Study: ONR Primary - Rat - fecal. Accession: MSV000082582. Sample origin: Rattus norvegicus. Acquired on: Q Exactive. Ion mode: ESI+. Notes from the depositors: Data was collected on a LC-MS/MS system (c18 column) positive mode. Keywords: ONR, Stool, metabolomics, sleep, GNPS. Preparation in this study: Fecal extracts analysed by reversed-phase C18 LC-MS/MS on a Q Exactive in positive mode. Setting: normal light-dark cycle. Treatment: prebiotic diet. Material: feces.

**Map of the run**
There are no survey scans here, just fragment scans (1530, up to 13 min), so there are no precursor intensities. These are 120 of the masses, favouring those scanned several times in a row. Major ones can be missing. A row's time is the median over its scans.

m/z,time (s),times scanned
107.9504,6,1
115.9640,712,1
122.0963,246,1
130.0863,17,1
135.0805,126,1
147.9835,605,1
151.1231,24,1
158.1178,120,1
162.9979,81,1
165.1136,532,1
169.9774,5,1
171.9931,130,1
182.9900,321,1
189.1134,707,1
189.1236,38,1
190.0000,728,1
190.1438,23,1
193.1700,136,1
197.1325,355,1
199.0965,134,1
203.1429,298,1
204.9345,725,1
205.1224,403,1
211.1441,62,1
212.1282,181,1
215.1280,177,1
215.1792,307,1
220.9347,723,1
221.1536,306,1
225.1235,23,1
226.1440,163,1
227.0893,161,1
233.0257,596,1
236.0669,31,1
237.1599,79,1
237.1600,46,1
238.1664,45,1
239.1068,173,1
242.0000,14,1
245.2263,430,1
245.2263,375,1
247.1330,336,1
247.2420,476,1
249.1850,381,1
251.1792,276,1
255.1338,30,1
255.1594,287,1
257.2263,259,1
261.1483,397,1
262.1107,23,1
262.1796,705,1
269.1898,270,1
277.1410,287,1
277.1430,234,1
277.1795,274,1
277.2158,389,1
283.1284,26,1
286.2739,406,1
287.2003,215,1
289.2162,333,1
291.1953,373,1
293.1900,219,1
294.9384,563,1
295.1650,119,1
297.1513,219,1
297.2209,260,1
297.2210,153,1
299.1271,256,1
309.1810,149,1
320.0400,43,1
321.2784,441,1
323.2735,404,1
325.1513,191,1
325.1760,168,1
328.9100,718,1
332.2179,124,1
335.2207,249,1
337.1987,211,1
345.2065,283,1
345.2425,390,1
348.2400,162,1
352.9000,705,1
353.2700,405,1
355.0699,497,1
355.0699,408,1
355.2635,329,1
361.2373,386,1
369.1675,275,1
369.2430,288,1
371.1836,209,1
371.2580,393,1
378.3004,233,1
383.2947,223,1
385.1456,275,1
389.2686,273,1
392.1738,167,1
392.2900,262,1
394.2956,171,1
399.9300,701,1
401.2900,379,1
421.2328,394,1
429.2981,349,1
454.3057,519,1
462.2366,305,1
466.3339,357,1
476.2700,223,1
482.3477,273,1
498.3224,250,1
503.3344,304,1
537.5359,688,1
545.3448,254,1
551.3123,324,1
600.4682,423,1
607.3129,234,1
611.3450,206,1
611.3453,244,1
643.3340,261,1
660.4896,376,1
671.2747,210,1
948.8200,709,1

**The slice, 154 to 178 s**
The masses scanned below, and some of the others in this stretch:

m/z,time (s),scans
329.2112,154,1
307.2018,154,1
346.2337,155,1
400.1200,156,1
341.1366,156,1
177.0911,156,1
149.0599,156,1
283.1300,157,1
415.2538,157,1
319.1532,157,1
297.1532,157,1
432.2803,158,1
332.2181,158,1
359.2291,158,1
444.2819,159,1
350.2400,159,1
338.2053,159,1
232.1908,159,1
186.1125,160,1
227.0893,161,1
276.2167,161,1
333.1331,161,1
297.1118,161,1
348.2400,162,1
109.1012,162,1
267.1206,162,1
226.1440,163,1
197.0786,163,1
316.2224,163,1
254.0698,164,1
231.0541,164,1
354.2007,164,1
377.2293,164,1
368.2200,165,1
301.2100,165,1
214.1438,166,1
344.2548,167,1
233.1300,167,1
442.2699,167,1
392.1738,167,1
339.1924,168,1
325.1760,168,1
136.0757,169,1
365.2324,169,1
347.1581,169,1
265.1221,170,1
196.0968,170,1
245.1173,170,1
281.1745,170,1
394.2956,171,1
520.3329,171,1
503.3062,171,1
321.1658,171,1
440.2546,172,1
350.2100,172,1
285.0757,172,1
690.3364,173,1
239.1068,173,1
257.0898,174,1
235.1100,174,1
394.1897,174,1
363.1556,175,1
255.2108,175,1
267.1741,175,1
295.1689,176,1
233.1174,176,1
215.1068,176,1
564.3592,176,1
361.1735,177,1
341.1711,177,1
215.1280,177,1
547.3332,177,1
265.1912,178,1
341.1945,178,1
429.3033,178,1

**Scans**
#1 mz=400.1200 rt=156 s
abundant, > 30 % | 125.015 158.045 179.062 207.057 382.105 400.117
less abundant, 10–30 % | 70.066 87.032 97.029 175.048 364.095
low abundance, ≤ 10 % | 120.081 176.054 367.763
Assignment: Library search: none. No formula scored well. Low-mass fragments fit 120.081 C8H10N+, 97.029 C5H5O2+, 70.066 C4H8N+.

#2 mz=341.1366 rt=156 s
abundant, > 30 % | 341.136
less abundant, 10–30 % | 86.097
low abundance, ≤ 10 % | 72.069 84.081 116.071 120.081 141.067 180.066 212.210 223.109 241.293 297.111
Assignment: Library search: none. No formula scored well. Low-mass fragments fit 120.081 C8H10N+, 116.071 C5H10NO2+, 86.097 C5H12N+, 84.081 C5H10N+. Possible markers: 120.081 (phenylalanine immonium), 86.097 (leucine or isoleucine immonium), 84.081 (lysine or pipecolate immonium).

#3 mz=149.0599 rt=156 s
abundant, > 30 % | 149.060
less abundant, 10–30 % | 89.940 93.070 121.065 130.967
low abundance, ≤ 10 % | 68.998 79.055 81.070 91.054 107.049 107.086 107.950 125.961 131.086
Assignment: Best ion formula, uncertain: C9H9O2+. Possibly formed in the source.

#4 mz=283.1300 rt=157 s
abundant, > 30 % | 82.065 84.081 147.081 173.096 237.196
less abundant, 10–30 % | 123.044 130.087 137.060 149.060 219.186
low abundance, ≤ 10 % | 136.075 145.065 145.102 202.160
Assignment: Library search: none. No formula scored well. Low-mass fragments fit 130.087 C6H12NO2+, 123.044 C7H7O2+, 84.081 C5H10N+, 82.065 C5H8N+. Possible markers: 84.081 (lysine or pipecolate immonium).

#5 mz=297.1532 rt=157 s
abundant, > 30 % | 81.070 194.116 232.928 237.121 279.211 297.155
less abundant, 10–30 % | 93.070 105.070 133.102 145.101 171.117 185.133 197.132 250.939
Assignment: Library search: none. No formula scored well. Low-mass fragments fit 145.101 C11H13+, 133.102 C10H13+, 105.070 C8H9+, 93.070 C7H9+, 81.070 C6H9+.

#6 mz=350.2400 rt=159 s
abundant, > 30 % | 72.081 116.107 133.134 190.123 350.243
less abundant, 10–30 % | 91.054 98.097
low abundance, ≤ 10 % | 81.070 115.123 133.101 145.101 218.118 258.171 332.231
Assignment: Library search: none. Tentative formulas, best first: C14H32N5O5+ 0.81. The first would be C14H31N5O5 as [M+H]+. Low-mass fragments fit 133.134 C6H17N2O+, 116.107 C6H14NO+, 98.097 C6H12N+, 91.054 C7H7+, 72.081 C4H10N+. Possible markers: 91.054 (benzyl or tropylium).

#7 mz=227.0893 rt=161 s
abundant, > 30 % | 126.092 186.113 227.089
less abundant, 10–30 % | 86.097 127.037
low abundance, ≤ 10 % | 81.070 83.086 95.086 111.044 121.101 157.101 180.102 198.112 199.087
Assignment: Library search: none. No formula scored well. Low-mass fragments fit 95.086 C7H11+.

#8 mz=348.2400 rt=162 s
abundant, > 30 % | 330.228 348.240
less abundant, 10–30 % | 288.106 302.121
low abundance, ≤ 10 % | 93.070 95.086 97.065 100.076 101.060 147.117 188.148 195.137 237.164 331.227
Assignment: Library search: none. No formula scored well. Low-mass fragments fit 147.117 C11H15+, 101.060 C5H9O2+, 100.076 C5H10NO+, 97.065 C6H9O+, 93.070 C7H9+.

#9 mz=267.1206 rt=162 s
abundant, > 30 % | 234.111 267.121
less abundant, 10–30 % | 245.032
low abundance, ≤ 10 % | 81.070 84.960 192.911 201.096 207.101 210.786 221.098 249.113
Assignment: Best ion formula, uncertain: C12H20NaO5+. This ion alone may not settle the call.

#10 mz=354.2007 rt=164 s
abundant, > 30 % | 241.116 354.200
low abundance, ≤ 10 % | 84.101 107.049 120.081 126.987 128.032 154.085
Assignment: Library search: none. No formula scored well. Low-mass fragments fit 120.081 C8H10N+, 107.049 C7H7O+.

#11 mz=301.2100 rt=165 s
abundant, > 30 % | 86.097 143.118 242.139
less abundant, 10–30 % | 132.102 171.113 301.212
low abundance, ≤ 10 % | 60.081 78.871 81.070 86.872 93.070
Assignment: Best ion formula, uncertain: C15H29N2O4+.

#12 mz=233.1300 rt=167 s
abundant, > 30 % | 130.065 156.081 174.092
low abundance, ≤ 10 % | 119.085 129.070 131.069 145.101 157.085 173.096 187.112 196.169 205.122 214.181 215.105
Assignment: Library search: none. No formula scored well. Low-mass fragments fit 156.081 C11H10N+, 145.101 C11H13+, 130.065 C9H8N+. Possible markers: 130.065 (indole methylene).

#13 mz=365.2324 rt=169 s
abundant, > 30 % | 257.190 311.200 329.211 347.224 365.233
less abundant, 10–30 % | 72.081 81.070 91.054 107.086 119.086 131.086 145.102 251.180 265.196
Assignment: Ion C21H33O5+, likely [M+H]+ of C21H32O5; structure open.
Structure candidates for C21H32O5 [M+H]+, most likely first: 3a,11b,21-Trihydroxy-20-oxo-5b-pregnan-18-al, CC12CCC(O)CC1CCC1C2C(O)CC2(C=O)C(C(=O)CO)CCC12: 27%; Tetrahydrocortisone, CC12CCC(O)CC1CCC1C2C(=O)CC2(C)C1CCC2(O)C(=O)CO: 16%; Tetrahydroaldosterone, CC12CCC(O)CC1CCC1C2C2CC3(C(O)O2)C(C(=O)CO)CCC13: 5%; other: 52%

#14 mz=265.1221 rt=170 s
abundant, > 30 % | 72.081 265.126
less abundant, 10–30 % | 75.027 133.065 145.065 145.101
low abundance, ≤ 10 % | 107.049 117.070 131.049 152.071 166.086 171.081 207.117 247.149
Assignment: The ion at 133.065 would be the monomer if this is a proton-bound dimer. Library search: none. No formula scored well. Low-mass fragments fit 145.101 C11H13+, 117.070 C9H9+, 107.049 C7H7O+, 72.081 C4H10N+.

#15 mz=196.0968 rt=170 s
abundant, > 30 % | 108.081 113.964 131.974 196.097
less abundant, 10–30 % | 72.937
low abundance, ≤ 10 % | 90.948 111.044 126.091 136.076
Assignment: The ion is C10H14NO3+. A better scan would help confirm this. Some main peaks are unassigned, so the spectrum may be mixed.

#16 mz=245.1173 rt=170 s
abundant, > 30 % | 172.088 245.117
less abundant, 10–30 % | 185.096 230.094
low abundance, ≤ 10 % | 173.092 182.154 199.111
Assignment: The ion is C15H17O3+.

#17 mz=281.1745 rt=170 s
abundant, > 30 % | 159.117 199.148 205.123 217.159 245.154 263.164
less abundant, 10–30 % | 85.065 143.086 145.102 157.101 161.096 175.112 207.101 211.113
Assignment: Ion C16H25O4+, likely [M+H]+ of C16H24O4; structure open.
Structure candidates for C16H24O4 [M+H]+, most likely first: CC1CCCC=CC2CC(O)CC2C(O)C=CC(=O)O1: 11%; CC1CCC2C(C)C(=O)OC34CC23C1CCC(C)(O)O4: 11%; other: 78%

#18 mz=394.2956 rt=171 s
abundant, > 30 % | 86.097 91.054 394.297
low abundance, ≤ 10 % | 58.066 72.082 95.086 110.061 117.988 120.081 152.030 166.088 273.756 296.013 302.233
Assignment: Best ion formula, uncertain: C23H40NO4+. A better scan would help confirm this.

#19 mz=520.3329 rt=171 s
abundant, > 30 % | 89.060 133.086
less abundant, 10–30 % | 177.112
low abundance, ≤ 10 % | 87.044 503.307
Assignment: C22H46O12, seen as [M+NH4]+. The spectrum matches undecaethylene glycol, OCCOCCOCCOCCOCCOCCOCCOCCOCCOCCOCCO (MSI level 2).

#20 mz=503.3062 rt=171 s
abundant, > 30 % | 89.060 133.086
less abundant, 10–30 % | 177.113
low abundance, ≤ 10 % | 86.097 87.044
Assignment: Comes out with scan 19, and together they fit one molecule, C22H46O12, as [M+NH4]+ there and [M+H]+ here. C22H46O12, seen as [M+H]+; assigned to undecaethylene glycol, OCCOCCOCCOCCOCCOCCOCCOCCOCCOCCOCCO.
Structure candidates for C22H46O12 [M+H]+, most likely first: undecaethylene glycol, OCCOCCOCCOCCOCCOCCOCCOCCOCCOCCOCCO: 93%; other: 7%

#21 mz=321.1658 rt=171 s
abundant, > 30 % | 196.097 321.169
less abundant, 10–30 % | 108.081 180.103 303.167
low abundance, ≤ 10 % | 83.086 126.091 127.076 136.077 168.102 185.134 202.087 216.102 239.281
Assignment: Best ion formula, uncertain: C16H26NaO5+. This ion alone may not settle the call. Some main peaks are unassigned, so the spectrum may be mixed.

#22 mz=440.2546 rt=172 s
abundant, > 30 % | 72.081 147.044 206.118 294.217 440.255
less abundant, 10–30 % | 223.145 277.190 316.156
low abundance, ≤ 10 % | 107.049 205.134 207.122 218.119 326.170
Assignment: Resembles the [M+H]+ spectrum of Dicoumaroyl Spermidine (O=C(C=Cc1ccc(O)cc1)NCCCCNCCCNC(=O)C=Cc1ccc(O)cc1, m/z 438.2387); the precursor differs by +H2. Ion C25H34N3O4+, neutral C25H33N3O4. The link is tentative.

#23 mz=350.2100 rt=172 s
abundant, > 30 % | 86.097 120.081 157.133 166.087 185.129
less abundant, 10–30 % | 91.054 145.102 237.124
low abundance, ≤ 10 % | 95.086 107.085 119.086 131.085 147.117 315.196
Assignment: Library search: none. No formula scored well. Low-mass fragments fit 157.133 C8H17N2O+, 145.102 C11H13+, 120.081 C8H10N+, 91.054 C7H7+, 86.097 C5H12N+. Possible markers: 120.081 (phenylalanine immonium), 91.054 (benzyl or tropylium), 86.097 (leucine or isoleucine immonium).

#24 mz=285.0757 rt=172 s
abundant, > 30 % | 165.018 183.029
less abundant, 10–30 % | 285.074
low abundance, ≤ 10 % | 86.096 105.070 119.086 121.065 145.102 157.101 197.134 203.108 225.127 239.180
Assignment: Ion C16H13O5+, likely [M+H]+ of C16H12O5; structure open.

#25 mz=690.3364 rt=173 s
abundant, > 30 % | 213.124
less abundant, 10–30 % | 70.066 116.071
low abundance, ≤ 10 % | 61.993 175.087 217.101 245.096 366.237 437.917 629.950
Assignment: Ion C30H52N5O11S+, likely [M+H]+ of C30H51N5O11S; structure open. A better scan would help confirm this.
Structure candidates for C30H51N5O11S [M+H]+, most likely first: CSCCC(NCC(=O)C(O)C(O)C(O)CO)C(=O)NC(C)C(=O)NC(CC(C)C)C(=O)N1CCCC1C(=O)N1CCCC1C(=O)O (in silico): 16%; other: 84%

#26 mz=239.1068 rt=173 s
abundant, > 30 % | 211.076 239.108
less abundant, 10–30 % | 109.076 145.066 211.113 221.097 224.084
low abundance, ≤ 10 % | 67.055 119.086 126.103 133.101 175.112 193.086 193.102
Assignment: The ion is C16H15O2+.

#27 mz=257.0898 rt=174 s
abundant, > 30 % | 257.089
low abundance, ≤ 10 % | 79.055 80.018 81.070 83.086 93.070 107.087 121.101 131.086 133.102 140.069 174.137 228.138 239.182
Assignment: Best ion formula, uncertain: C12H14N2NaO3+. A better scan would help confirm this.

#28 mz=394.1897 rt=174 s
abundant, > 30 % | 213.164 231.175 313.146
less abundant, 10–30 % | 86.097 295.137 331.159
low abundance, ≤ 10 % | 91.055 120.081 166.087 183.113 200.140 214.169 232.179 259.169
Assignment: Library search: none. No formula scored well. Low-mass fragments fit 91.055 C7H7+, 86.097 C5H12N+. Possible markers: 86.097 (leucine or isoleucine immonium).

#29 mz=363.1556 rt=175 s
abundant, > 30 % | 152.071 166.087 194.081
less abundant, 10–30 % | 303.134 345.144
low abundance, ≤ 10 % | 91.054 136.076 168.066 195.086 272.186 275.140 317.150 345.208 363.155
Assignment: Ion C18H23N2O6+, likely [M+H]+ of C18H22N2O6; structure open.

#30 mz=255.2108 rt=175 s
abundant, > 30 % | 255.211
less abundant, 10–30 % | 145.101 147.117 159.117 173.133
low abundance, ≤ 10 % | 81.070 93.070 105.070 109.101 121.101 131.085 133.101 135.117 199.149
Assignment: The ion is C19H27+.

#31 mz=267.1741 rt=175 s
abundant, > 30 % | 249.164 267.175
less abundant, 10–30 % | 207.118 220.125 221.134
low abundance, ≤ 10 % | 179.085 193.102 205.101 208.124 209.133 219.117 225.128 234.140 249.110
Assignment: The ion is C19H23O+.

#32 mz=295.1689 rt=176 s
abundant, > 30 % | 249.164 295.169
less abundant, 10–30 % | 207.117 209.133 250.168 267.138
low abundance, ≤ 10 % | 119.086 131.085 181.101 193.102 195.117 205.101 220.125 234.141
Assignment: The ion is C20H23O2+.

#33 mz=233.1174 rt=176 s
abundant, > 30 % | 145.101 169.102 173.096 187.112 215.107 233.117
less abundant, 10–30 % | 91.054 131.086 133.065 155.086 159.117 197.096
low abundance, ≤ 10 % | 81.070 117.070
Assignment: Ion C14H17O3+, likely [M+H]+ of C14H16O3; structure open.

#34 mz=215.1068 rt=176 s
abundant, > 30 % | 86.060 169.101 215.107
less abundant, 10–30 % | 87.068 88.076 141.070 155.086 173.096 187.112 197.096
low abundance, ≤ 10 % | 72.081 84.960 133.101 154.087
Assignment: Comes out with scan 33, and the two masses fit one molecule, C14H16O3, as [M+H]+ there and [M+H-H2O]+ here. That would make the ion C14H15O2+.

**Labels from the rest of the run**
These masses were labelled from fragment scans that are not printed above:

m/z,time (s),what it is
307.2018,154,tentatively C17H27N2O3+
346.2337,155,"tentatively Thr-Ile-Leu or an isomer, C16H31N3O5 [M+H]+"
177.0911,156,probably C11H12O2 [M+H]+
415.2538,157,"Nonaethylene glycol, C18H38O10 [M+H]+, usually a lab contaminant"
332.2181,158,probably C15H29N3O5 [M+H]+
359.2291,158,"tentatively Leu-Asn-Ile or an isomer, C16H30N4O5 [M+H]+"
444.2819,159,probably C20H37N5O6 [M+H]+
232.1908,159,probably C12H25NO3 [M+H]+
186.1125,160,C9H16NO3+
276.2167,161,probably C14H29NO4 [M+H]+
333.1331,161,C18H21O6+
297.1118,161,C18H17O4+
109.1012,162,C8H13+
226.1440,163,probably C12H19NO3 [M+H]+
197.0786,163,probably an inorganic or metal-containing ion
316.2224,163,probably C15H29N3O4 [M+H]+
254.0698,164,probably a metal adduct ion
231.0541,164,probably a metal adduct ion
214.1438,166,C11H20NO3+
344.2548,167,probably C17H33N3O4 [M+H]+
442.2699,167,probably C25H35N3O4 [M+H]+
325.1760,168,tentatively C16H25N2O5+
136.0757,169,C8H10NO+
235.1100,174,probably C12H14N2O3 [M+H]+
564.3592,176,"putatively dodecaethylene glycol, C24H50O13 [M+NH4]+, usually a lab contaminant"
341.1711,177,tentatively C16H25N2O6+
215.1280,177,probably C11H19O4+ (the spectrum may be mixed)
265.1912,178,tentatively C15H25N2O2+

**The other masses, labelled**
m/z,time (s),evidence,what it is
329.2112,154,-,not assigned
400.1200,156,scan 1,not assigned
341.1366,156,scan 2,not assigned
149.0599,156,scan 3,tentatively C9H9O2+
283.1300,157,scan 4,not assigned
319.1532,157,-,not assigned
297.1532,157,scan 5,not assigned
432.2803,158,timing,"probably [M+NH4]+ of the molecule that gives 415.2538 (Nonaethylene glycol), usually a lab contaminant"
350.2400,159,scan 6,not assigned
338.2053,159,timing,probably [M+Na]+ of the molecule that gives 316.2224 (C15H29N3O4)
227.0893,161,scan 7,not assigned
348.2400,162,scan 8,not assigned
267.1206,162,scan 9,tentatively C12H20NaO5+
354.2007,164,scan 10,not assigned
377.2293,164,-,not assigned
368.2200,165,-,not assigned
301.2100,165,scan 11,tentatively C15H29N2O4+
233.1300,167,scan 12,not assigned
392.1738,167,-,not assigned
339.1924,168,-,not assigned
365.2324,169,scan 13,probably C21H32O5 [M+H]+
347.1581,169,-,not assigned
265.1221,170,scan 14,not assigned
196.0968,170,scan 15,probably C10H14NO3+ (the spectrum may be mixed)
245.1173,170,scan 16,C15H17O3+
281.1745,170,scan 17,probably C16H24O4 [M+H]+
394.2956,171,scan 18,tentatively C23H40NO4+
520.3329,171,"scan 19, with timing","probably [M+NH4]+ of the molecule that gives 503.3062 (undecaethylene glycol), usually a lab contaminant"
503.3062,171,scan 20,"undecaethylene glycol, C22H46O12 [M+H]+, usually a lab contaminant"
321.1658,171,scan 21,tentatively C16H26NaO5+ (the spectrum may be mixed)
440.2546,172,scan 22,probably C25H33N3O4 [M+H]+
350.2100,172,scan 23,not assigned
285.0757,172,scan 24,probably C16H12O5 [M+H]+
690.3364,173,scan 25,probably C30H51N5O11S [M+H]+
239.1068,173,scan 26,C16H15O2+
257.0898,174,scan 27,tentatively C12H14N2NaO3+
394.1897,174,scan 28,not assigned
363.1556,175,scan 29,probably C18H22N2O6 [M+H]+
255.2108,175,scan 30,C19H27+
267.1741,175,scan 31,C19H23O+
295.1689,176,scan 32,C20H23O2+
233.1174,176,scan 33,probably C14H16O3 [M+H]+
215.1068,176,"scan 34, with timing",probably [M+H-H2O]+ of the molecule that gives 233.1174 (C14H16O3)
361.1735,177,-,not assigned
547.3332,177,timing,"probably [M+H]+ of the molecule that gives 564.3592 (putatively dodecaethylene glycol), usually a lab contaminant"
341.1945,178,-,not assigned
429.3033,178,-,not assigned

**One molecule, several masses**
- At 157 s, 2 masses probably come from one molecule, Nonaethylene glycol (C18H38O10), usually a lab contaminant: 415.2538 [M+H]+ and 432.2803 [M+NH4]+.
- At 163 s, 2 masses probably come from one molecule, C15H29N3O4: 316.2224 [M+H]+ and 338.2053 [M+Na]+.
- At 171 s, 2 masses probably come from one molecule, undecaethylene glycol (C22H46O12), usually a lab contaminant: 503.3062 [M+H]+ and 520.3329 [M+NH4]+.
- At 176 s, 2 masses probably come from one molecule, C14H16O3: 233.1174 [M+H]+ and 215.1068 [M+H-H2O]+.
- At 176 s, 2 masses probably come from one molecule, putatively dodecaethylene glycol (C24H50O13), usually a lab contaminant: 564.3592 [M+NH4]+ and 547.3332 [M+H]+.